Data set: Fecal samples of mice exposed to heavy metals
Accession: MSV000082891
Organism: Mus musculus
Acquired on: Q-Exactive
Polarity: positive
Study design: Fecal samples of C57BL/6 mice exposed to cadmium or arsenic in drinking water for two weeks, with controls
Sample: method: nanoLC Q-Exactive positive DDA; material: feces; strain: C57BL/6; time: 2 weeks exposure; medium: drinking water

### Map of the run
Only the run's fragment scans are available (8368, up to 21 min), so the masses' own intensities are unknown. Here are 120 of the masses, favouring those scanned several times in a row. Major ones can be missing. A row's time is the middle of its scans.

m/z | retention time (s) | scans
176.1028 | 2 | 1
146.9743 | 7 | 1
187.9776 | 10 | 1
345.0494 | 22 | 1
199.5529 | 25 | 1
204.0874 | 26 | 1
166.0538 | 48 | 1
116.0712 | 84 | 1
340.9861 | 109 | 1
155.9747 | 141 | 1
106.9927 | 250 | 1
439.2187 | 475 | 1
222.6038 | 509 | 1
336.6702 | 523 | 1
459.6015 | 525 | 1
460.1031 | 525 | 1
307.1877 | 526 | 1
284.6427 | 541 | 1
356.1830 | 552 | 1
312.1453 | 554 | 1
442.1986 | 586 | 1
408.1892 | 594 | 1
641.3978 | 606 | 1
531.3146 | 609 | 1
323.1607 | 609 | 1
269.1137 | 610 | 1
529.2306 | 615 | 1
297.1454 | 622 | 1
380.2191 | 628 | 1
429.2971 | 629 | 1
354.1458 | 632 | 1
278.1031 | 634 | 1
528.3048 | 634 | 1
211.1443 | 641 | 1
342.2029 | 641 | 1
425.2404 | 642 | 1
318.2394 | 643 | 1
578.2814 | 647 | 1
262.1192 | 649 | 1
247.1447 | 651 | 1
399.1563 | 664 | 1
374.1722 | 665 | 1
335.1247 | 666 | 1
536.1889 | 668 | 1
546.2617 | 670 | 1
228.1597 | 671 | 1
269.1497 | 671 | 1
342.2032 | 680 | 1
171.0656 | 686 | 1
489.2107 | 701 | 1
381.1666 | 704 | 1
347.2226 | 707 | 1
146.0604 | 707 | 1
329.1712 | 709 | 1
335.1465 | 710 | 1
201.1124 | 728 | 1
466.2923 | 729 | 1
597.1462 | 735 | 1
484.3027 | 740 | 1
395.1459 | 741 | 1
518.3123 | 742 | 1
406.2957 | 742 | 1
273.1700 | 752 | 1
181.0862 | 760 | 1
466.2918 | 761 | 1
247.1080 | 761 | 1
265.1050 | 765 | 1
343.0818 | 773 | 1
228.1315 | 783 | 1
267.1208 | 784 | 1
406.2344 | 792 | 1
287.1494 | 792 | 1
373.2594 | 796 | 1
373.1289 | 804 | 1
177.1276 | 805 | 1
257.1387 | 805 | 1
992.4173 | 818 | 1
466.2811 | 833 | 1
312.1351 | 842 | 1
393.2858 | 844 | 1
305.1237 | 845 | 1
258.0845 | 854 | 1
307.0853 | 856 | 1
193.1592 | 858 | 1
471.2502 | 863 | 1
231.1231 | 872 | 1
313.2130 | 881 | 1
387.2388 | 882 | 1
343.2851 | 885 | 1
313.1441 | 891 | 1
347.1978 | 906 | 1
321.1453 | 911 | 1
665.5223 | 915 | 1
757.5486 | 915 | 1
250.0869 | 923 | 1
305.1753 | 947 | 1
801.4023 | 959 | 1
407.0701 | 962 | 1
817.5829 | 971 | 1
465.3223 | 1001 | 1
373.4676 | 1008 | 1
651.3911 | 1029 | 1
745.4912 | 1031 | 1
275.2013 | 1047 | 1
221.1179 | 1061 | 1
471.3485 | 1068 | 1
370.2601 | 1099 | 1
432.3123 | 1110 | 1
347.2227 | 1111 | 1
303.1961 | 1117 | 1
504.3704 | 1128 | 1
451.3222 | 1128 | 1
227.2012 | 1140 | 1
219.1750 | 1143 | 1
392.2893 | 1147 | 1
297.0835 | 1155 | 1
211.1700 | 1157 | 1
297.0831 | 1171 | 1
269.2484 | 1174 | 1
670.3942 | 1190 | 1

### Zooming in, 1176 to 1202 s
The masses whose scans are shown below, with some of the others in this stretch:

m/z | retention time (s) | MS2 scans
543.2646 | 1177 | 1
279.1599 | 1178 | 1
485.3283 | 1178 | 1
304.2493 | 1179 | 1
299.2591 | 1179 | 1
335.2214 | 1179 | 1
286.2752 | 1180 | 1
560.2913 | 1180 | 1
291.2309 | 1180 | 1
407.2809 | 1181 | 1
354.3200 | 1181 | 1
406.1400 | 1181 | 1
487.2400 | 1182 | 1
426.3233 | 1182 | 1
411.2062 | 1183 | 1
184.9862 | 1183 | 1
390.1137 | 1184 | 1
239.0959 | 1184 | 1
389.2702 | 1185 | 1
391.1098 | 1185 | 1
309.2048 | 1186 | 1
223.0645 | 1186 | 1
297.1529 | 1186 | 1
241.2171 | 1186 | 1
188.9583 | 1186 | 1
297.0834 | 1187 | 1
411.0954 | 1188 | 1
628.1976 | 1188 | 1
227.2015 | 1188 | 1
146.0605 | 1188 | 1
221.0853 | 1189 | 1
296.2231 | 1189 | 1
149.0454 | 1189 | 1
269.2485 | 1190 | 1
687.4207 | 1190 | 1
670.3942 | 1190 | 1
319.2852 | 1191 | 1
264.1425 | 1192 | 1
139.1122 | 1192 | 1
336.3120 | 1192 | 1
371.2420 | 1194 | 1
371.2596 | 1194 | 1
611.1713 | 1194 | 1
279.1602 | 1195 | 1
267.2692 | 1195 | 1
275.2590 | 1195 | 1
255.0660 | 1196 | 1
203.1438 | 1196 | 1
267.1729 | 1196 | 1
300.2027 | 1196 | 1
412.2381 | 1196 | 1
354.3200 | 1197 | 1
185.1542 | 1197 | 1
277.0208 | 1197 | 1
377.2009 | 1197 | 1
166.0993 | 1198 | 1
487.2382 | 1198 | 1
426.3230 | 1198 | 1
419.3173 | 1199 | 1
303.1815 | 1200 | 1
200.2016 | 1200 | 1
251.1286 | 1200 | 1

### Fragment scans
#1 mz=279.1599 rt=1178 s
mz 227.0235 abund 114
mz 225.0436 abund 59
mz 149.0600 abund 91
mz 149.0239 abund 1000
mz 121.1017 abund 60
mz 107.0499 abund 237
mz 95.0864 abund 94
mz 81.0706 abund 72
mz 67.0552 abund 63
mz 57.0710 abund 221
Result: C16H23O4+; most likely C16H22O4 as [M+H]+. No structure assigned. Likely class: Benzene and substituted derivatives.
Peaks: m/z 57.0710 C4H9+; m/z 67.0552 C5H7+; m/z 81.0706 C6H9+; m/z 95.0864 C7H11+; m/z 107.0499 C7H7O+; m/z 121.1017 C9H13+; m/z 149.0239 C8H5O3+; m/z 149.0600 C9H9O2+
Possible structures for C16H22O4 [M+H]+ (probability): Dibutyl phthalate, CCCCOC(=O)c1ccccc1C(=O)OCCCC: 0.16; Diisobutyl phthalate, CC(C)COC(=O)c1ccccc1C(=O)OCC(C)C: 0.04; Octyl hydrogen phthalate, CCCCCCCCOC(=O)c1ccccc1C(=O)O: 0.04; MEHP, CCCCC(CC)COC(=O)c1ccccc1C(=O)O: 0.03; something else: 0.73

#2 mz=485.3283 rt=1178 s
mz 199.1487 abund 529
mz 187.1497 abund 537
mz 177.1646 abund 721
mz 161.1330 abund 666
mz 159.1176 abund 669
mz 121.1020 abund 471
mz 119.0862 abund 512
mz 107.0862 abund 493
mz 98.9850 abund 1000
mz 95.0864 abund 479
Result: C30H45O5+; most likely C30H44O5 as [M+H]+. No structure assigned.
Peaks: m/z 95.0864 C7H11+; m/z 107.0862 C8H11+; m/z 119.0862 C9H11+; m/z 121.1020 C9H13+; m/z 159.1176 C12H15+; m/z 161.1330 C12H17+; m/z 177.1646 C13H21+; m/z 187.1497 C14H19+; m/z 199.1487 C15H19+

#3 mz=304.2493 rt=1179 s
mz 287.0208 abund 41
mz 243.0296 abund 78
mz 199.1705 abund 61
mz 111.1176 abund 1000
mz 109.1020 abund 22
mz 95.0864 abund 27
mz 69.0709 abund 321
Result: Likely 2,2,4-Trimethyl-1,3-pentadienol diisobutyrate, CC(C)C(=O)OCC(C)(C)C(OC(=O)C(C)C)C(C)C (C16H30O4, [M+NH4]+). Likely class: Carboxylic acids and derivatives.
Peaks: m/z 69.0709 C5H9+; m/z 111.1176 C8H15+; m/z 199.1705 C12H23O2+
Possible structures for C16H30O4 [M+NH4]+ (probability): 2,2,4-Trimethyl-1,3-pentadienol diisobutyrate, CC(C)C(=O)OCC(C)(C)C(OC(=O)C(C)C)C(C)C: 0.85; (3-butanoyloxy-2,2,4-trimethylpentyl) butanoate, CCCC(=O)OCC(C)(C)C(OC(=O)CCC)C(C)C: 0.04; something else: 0.11

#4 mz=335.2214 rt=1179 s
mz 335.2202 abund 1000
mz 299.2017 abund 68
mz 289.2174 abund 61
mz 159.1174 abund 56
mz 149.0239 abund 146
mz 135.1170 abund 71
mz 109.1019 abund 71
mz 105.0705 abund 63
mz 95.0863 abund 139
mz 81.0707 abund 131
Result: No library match. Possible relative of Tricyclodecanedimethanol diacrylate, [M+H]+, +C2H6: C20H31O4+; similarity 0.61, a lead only. Tentative formulas, best first: C20H31O4+, score 0.67. Under C20H31O4+: peaks explained: 299.2017 C20H27O2+, 289.2174 C19H29O2+, 159.1174 C12H15+, 149.0239 C8H5O3+, 135.1170 C10H15+, 109.1019 C8H13+, 105.0705 C8H9+, 95.0863 C7H11+, 81.0707 C6H9+. Losses from the precursor: 2 H2O to 299.2017, CH2O2 to 289.2174.

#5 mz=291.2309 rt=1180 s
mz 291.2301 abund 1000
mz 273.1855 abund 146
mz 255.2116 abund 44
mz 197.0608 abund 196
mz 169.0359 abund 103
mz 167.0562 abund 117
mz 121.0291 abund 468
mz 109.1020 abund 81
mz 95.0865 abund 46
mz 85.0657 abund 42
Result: The ion is C17H32NaO2+. This ion alone may not settle the call.

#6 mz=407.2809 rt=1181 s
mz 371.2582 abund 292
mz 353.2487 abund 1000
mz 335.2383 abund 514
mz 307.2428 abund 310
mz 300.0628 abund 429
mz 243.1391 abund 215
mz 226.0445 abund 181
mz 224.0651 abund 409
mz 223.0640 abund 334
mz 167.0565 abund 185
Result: Tentatively 3-alpha-7-beta-12-keto, CC(CCC(=O)O)C1CCC2C3C(O)CC4CC(O)CCC4(C)C3CC(=O)C12C (C24H38O5, [M+H]+). Likely class: Steroids and steroid derivatives.
Peaks: m/z 307.2428 C23H31+; m/z 335.2383 C24H31O+; m/z 353.2487 C24H33O2+ (loss of 3 H2O)
Possible structures for C24H38O5 [M+H]+ (probability): 3-alpha-7-beta-12-keto, CC(CCC(=O)O)C1CCC2C3C(O)CC4CC(O)CCC4(C)C3CC(=O)C12C: 0.69; something else: 0.31

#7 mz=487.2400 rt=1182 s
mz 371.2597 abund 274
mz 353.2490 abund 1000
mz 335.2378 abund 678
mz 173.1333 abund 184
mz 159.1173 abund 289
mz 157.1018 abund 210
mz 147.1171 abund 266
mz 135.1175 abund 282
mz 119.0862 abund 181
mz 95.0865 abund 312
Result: C24H39O8S+; most likely C24H38O8S as [M+H]+. No structure assigned. Likely class: Steroids and steroid derivatives.
Peaks: m/z 95.0865 C7H11+; m/z 119.0862 C9H11+; m/z 135.1175 C10H15+; m/z 147.1171 C11H15+; m/z 157.1018 C12H13+; m/z 159.1173 C12H15+; m/z 173.1333 C13H17+
Possible structures for C24H38O8S [M+H]+ (probability): CC(CCC(=O)O)C1CCC2C3C(=O)C(O)C4CC(OS(=O)(=O)O)CCC4(C)C3CCC12C (in silico): 0.06; CC(CCC(=O)O)C1CCC2C3C(=O)C(OS(=O)(=O)O)C4CC(O)CCC4(C)C3CCC12C (in silico): 0.04; something else: 0.90

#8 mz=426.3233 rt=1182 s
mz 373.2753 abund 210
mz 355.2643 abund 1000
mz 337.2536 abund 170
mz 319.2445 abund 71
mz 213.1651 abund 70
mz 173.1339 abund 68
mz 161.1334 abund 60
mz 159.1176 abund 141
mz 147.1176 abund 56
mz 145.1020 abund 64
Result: Likely Muricholic acid, CC(CCC(=O)O)C1CCC2C3C(O)C(O)C4CC(O)CCC4(C)C3CCC12C (C24H40O5, [M+NH4]+). Likely class: Steroids and steroid derivatives.
Peaks: m/z 145.1020 C11H13+; m/z 147.1176 C11H15+; m/z 159.1176 C12H15+; m/z 161.1334 C12H17+; m/z 173.1339 C13H17+; m/z 213.1651 C16H21+; m/z 337.2536 C24H33O+; m/z 355.2643 C24H35O2+; m/z 373.2753 C24H37O3+ (loss of 2 H2O + NH3)
Possible structures for C24H40O5 [M+NH4]+ (probability): Muricholic acid, CC(CCC(=O)O)C1CCC2C3C(O)C(O)C4CC(O)CCC4(C)C3CCC12C: 0.72; CC(CCC(=O)O)C1CCC2C3C(O)CC4CC(O)CCC4(C)C3C(O)CC12C: 0.05; something else: 0.23

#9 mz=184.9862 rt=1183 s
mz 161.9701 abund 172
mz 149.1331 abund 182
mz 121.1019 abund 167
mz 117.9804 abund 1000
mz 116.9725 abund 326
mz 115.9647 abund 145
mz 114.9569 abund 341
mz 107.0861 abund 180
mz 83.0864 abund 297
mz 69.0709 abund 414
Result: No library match. No confident formula.

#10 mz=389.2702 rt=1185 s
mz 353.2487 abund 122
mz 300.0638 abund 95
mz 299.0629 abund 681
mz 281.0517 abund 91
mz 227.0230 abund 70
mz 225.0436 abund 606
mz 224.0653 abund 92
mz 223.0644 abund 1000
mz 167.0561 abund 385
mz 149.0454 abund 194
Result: Likely siloxane background ion.

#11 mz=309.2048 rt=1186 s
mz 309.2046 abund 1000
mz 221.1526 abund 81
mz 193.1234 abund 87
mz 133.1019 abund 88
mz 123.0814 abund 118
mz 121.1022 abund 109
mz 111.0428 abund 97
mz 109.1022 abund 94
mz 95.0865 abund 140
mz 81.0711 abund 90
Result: Ion formula probably C16H30NaO4+.
Peaks: m/z 81.0711 C6H9+; m/z 95.0865 C7H11+; m/z 109.1022 C8H13+; m/z 111.0428 C4H8NaO2+; m/z 121.1022 C9H13+; m/z 123.0814 C8H11O+; m/z 133.1019 C10H13+; m/z 221.1526 C12H22NaO2+ (loss of C4H8O2); m/z 309.2046 C16H30NaO4+ precursor

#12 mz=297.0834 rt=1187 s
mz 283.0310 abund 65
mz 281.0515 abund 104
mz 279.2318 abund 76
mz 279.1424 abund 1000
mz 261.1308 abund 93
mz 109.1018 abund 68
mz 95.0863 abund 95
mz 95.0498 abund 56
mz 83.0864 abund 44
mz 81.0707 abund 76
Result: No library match. No confident formula. Fragments with one fitting formula: 95.0863 C7H11+, 95.0498 C6H7O+, 81.0707 C6H9+.

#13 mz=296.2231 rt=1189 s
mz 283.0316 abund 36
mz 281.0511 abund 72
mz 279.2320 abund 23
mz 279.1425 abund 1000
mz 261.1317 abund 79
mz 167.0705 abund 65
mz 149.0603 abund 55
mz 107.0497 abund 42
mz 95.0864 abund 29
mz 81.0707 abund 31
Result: Ion formula probably C17H30NO3+. This ion alone may not settle the call. Much of the strong signal is not assigned to this ion.

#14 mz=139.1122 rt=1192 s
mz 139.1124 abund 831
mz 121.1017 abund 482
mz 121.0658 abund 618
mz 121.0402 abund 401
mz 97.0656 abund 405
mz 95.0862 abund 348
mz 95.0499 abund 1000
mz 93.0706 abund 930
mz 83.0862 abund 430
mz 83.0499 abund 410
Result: C9H15O+; most likely C9H14O as [M+H]+. No structure assigned.
Peaks: m/z 83.0499 C5H7O+ (loss of C4H8); m/z 83.0862 C6H11+ (loss of C3H4O); m/z 93.0706 C7H9+ (loss of C2H6O); m/z 95.0499 C6H7O+ (loss of C3H8); m/z 95.0862 C7H11+ (loss of C2H4O); m/z 97.0656 C6H9O+ (loss of C3H6); m/z 121.1017 C9H13+ (loss of H2O); m/z 139.1124 C9H15O+ precursor

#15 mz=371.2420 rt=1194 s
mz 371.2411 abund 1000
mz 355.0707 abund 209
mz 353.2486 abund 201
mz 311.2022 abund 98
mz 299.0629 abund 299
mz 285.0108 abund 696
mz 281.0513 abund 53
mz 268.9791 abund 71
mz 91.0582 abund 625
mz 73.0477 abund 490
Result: Likely siloxane background ion.

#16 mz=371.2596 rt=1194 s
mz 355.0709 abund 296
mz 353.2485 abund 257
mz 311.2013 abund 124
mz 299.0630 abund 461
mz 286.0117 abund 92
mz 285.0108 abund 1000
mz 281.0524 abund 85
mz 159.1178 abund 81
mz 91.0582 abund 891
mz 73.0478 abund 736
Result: Likely siloxane background ion.

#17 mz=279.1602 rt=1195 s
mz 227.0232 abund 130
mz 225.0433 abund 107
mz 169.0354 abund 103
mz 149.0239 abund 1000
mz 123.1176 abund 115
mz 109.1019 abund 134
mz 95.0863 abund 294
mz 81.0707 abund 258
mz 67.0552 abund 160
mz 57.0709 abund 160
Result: [M+H]+ of C16H22O4; a weak lead is Dibutyl phthalate, CCCCOC(=O)c1ccccc1C(=O)OCCCC or something close to it. Likely class: Benzene and substituted derivatives.
Peaks: m/z 57.0709 C4H9+; m/z 67.0552 C5H7+; m/z 81.0707 C6H9+; m/z 95.0863 C7H11+; m/z 109.1019 C8H13+; m/z 123.1176 C9H15+; m/z 149.0239 C8H5O3+

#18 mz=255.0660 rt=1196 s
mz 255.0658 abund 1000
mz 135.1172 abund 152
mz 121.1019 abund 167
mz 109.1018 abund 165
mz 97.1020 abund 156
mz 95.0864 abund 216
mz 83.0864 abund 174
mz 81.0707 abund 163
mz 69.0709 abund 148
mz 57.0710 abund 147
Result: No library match. No confident formula. Fragments with one fitting formula: 69.0709 C5H9+, 57.0710 C4H9+.

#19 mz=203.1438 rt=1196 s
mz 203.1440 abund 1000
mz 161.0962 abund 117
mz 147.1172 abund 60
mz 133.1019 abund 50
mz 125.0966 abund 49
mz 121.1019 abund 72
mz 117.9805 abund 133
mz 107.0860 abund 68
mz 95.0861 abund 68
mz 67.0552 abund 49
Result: Ion formula probably C14H19O+.
Peaks: m/z 67.0552 C5H7+; m/z 95.0861 C7H11+; m/z 107.0860 C8H11+ (loss of C6H8O); m/z 121.1019 C9H13+ (loss of C5H6O); m/z 125.0966 C8H13O+ (loss of C6H6); m/z 133.1019 C10H13+ (loss of C4H6O); m/z 147.1172 C11H15+ (loss of C3H4O); m/z 161.0962 C11H13O+ (loss of C3H6); m/z 203.1440 C14H19O+ precursor
Possible structures (probability): C=C(C1C=CCCC1)C1CCC2=C(C1)O2 as [M+H]+: 0.16; 2,6-Di-tert-butyl-1,4-benzoquinone, CC(C)(C)C1=CC(=O)C=C(C(C)(C)C)C1=O as [M+H-H2O]+: 0.10; [(E)-2-[(2R)-1,2-dimethylcyclopropyl]ethenoxy]methylbenzene, CC1CC1(C)C=COCc1ccccc1 as [M+H]+: 0.08; hepta-5,6-dienoxymethylbenzene, C=C=CCCCCOCc1ccccc1 as [M+H]+: 0.03; something else: 0.63

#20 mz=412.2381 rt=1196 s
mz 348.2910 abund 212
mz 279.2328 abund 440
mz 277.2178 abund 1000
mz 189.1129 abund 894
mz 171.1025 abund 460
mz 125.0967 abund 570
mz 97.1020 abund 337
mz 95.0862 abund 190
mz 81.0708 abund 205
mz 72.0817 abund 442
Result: Ion formula probably C18H38NO7S+.
Peaks: m/z 81.0708 C6H9+; m/z 95.0862 C7H11+; m/z 97.1020 C7H13+; m/z 125.0967 C8H13O+; m/z 171.1025 C9H15O3+; m/z 189.1129 C9H17O4+

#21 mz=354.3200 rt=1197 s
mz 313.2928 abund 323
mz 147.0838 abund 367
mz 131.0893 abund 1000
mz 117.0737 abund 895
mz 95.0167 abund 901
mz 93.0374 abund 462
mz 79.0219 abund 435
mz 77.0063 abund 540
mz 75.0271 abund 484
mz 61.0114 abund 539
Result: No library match. No confident formula.

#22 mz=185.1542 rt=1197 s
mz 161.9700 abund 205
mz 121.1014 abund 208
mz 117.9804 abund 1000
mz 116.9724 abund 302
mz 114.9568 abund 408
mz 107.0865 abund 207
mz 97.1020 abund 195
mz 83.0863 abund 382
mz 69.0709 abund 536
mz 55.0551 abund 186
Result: C11H21O2+; most likely C11H20O2 as [M+H]+. No structure assigned.
Peaks: m/z 55.0551 C4H7+; m/z 69.0709 C5H9+; m/z 83.0863 C6H11+; m/z 97.1020 C7H13+ (loss of C4H8O2); m/z 107.0865 C8H11+; m/z 121.1014 C9H13+

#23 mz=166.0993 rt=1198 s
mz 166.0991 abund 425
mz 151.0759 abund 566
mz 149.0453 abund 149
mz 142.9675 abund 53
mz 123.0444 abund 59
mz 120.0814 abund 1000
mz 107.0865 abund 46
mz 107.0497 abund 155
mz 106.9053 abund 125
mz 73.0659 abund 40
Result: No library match. No confident formula. Fragments with one fitting formula: 120.0814 C8H10N+, 107.0497 C7H7O+.

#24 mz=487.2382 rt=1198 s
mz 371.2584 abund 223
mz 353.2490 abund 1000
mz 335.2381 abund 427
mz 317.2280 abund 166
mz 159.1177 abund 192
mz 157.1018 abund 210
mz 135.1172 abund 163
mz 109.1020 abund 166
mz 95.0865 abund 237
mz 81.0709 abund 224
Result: C24H39O8S+; most likely C24H38O8S as [M+H]+. No structure assigned. Likely class: Steroids and steroid derivatives.
Peaks: m/z 81.0709 C6H9+; m/z 95.0865 C7H11+; m/z 109.1020 C8H13+; m/z 135.1172 C10H15+; m/z 157.1018 C12H13+; m/z 159.1177 C12H15+
Possible structures for C24H38O8S [M+H]+ (probability): CC(CCC(=O)O)C1CCC2C3C(=O)C(O)C4CC(OS(=O)(=O)O)CCC4(C)C3CCC12C (in silico): 0.06; CC(CCC(=O)O)C1CCC2C3C(=O)C(OS(=O)(=O)O)C4CC(O)CCC4(C)C3CCC12C (in silico): 0.04; something else: 0.90

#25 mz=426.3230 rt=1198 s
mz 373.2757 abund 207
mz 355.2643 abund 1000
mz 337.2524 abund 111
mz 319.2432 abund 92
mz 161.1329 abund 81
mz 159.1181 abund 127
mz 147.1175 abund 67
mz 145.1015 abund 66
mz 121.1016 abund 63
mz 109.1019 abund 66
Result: Likely Muricholic acid, CC(CCC(=O)O)C1CCC2C3C(O)C(O)C4CC(O)CCC4(C)C3CCC12C (C24H40O5, [M+NH4]+). Likely class: Steroids and steroid derivatives.
Peaks: m/z 109.1019 C8H13+; m/z 121.1016 C9H13+; m/z 145.1015 C11H13+; m/z 147.1175 C11H15+; m/z 159.1181 C12H15+; m/z 161.1329 C12H17+; m/z 355.2643 C24H35O2+; m/z 373.2757 C24H37O3+ (loss of 2 H2O + NH3)
Possible structures for C24H40O5 [M+NH4]+ (probability): Muricholic acid, CC(CCC(=O)O)C1CCC2C3C(O)C(O)C4CC(O)CCC4(C)C3CCC12C: 0.71; CC(CCC(=O)O)C1CCC2C3C(O)CC4CC(O)CCC4(C)C3C(O)CC12C: 0.05; something else: 0.24

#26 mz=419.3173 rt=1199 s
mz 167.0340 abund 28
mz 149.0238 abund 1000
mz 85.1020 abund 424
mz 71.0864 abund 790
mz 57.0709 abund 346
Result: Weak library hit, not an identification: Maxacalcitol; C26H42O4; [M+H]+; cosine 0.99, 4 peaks. Tentative formulas, best first: C26H43O4+, score 0.85. Top candidate: [M+H]+ of C26H42O4. Under C26H43O4+: peaks explained: 149.0238 C8H5O3+, 85.1020 C6H13+, 71.0864 C5H11+, 57.0709 C4H9+.

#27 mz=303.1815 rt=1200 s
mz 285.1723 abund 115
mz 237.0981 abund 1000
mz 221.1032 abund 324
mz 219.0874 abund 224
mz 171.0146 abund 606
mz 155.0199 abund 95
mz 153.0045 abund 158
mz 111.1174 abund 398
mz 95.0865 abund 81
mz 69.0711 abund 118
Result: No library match. No confident formula. Losses from the precursor: H2O to 285.1723. Fragments with one fitting formula: 111.1174 C8H15+, 95.0865 C7H11+.

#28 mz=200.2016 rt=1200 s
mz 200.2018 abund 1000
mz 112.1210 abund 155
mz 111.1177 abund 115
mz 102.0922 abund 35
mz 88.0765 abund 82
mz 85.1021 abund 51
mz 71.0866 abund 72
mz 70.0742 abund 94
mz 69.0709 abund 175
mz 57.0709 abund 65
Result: Likely Dodecanamide, CCCCCCCCCCCC(N)=O or a close isomer (C12H25NO, [M+H]+).
Peaks: m/z 57.0709 C4H9+; m/z 69.0709 C5H9+; m/z 71.0866 C5H11+; m/z 85.1021 C6H13+; m/z 88.0765 C4H10NO+; m/z 102.0922 C5H12NO+ (loss of C7H14); m/z 111.1177 C8H15+ (loss of C4H11NO); m/z 200.2018 C12H26NO+ precursor

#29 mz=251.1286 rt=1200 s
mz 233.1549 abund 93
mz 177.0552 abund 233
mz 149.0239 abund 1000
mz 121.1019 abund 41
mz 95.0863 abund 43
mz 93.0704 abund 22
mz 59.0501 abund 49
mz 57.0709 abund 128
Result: C14H19O4+; most likely C14H18O4 as [M+H]+. No structure assigned. Likely class: Benzene and substituted derivatives.
Peaks: m/z 57.0709 C4H9+; m/z 59.0501 C3H7O+; m/z 95.0863 C7H11+; m/z 121.1019 C9H13+; m/z 149.0239 C8H5O3+; m/z 177.0552 C10H9O3+ (loss of C4H10O)
Possible structures for C14H18O4 [M+H]+ (probability): 2-O-butyl 1-O-ethyl benzene-1,2-dicarboxylate, CCCCOC(=O)c1ccccc1C(=O)OCC: 0.07; 1-O-ethyl 2-O-(2-methylpropyl) benzene-1,2-dicarboxylate, CCOC(=O)c1ccccc1C(=O)OCC(C)C: 0.04; something else: 0.89

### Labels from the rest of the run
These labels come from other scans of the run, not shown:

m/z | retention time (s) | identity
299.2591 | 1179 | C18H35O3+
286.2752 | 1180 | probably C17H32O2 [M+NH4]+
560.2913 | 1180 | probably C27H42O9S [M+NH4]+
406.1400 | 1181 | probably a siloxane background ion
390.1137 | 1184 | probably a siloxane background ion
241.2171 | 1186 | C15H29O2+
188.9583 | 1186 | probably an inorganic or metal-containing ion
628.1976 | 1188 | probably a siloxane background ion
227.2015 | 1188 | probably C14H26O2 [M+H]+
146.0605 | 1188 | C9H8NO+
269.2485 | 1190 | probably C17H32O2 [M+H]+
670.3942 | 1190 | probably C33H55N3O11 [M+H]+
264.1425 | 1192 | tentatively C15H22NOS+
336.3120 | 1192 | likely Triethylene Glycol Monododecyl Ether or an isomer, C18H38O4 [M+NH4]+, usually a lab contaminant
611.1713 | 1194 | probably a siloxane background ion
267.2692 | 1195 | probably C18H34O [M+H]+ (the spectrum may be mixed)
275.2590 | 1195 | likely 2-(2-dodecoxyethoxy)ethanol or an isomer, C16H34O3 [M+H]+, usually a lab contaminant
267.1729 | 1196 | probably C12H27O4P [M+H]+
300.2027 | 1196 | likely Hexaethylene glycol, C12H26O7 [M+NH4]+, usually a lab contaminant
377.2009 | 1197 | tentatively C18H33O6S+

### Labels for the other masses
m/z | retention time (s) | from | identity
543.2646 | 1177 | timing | probably [M+H]+ of the molecule that gives 560.2913 (C27H42O9S)
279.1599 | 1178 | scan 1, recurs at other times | probably C16H22O4 [M+H]+ (perhaps background, or a peak's tail)
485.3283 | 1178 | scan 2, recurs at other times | probably C30H44O5 [M+H]+ (perhaps background, or a peak's tail)
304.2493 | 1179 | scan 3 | likely 2,2,4-Trimethyl-1,3-pentadienol diisobutyrate, C16H30O4 [M+NH4]+, usually a lab contaminant
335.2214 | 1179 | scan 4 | unknown
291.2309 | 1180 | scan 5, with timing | probably [M+Na]+ of the molecule that gives 286.2752 (C17H32O2)
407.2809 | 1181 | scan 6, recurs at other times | tentatively 3-alpha-7-beta-12-keto, C24H38O5 [M+H]+ (perhaps background, or a peak's tail)
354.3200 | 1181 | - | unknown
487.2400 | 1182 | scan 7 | probably C24H38O8S [M+H]+
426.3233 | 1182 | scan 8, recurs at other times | likely Muricholic acid, C24H40O5 [M+NH4]+ (perhaps background, or a peak's tail)
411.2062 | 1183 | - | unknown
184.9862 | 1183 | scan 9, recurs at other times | unknown (perhaps background, or a peak's tail)
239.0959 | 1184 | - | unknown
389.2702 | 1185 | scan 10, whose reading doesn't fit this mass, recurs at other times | unknown (perhaps background, or a peak's tail)
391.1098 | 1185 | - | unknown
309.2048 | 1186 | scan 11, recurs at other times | tentatively C16H30NaO4+ (perhaps background, or a peak's tail)
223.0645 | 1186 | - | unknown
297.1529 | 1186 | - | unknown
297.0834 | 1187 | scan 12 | unknown
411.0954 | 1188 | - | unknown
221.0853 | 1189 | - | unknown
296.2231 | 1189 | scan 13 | tentatively C17H30NO3+ (the spectrum may be mixed)
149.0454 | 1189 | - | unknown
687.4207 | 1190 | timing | probably [M+NH4]+ of the molecule that gives 670.3942 (C33H55N3O11)
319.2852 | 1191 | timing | probably [M+H]+ of the molecule that gives 336.3120 (likely Triethylene Glycol Monododecyl Ether or an isomer), usually a lab contaminant
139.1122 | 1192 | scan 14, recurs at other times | probably C9H14O [M+H]+ (perhaps background, or a peak's tail)
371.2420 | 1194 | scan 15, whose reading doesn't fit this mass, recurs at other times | unknown (perhaps background, or a peak's tail)
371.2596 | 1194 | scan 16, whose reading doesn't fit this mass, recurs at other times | unknown (perhaps background, or a peak's tail)
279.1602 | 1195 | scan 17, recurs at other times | tentatively Dibutyl phthalate or an isomer, C16H22O4 [M+H]+, usually a lab contaminant (perhaps background, or a peak's tail)
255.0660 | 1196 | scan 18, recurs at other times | unknown (perhaps background, or a peak's tail)
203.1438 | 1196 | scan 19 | tentatively C14H19O+
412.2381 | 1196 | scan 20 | tentatively C18H38NO7S+
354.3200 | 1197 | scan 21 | unknown
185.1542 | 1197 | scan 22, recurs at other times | probably C11H20O2 [M+H]+ (perhaps background, or a peak's tail)
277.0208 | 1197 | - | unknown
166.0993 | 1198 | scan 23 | unknown
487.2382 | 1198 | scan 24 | probably C24H38O8S [M+H]+
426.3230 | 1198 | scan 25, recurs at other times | likely Muricholic acid, C24H40O5 [M+NH4]+ (perhaps background, or a peak's tail)
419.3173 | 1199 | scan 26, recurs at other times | unknown (perhaps background, or a peak's tail)
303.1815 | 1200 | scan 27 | unknown
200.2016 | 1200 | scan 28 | likely Dodecanamide or an isomer, C12H25NO [M+H]+, usually a lab contaminant
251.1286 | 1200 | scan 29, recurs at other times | probably C14H18O4 [M+H]+ (perhaps background, or a peak's tail)

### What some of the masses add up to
- At 1180 s, 2 masses probably come from one molecule, C17H32O2: 286.2752 [M+NH4]+ and 291.2309 [M+Na]+.
- At 1180 s, 2 masses probably come from one molecule, C27H42O9S: 560.2913 [M+NH4]+ and 543.2646 [M+H]+.
- At 1190 s, 2 masses probably come from one molecule, C33H55N3O11: 670.3942 [M+H]+ and 687.4207 [M+NH4]+.
- At 1192 s, 2 masses probably come from one molecule, likely Triethylene Glycol Monododecyl Ether or an isomer (C18H38O4), usually a lab contaminant: 336.3120 [M+NH4]+ and 319.2852 [M+H]+.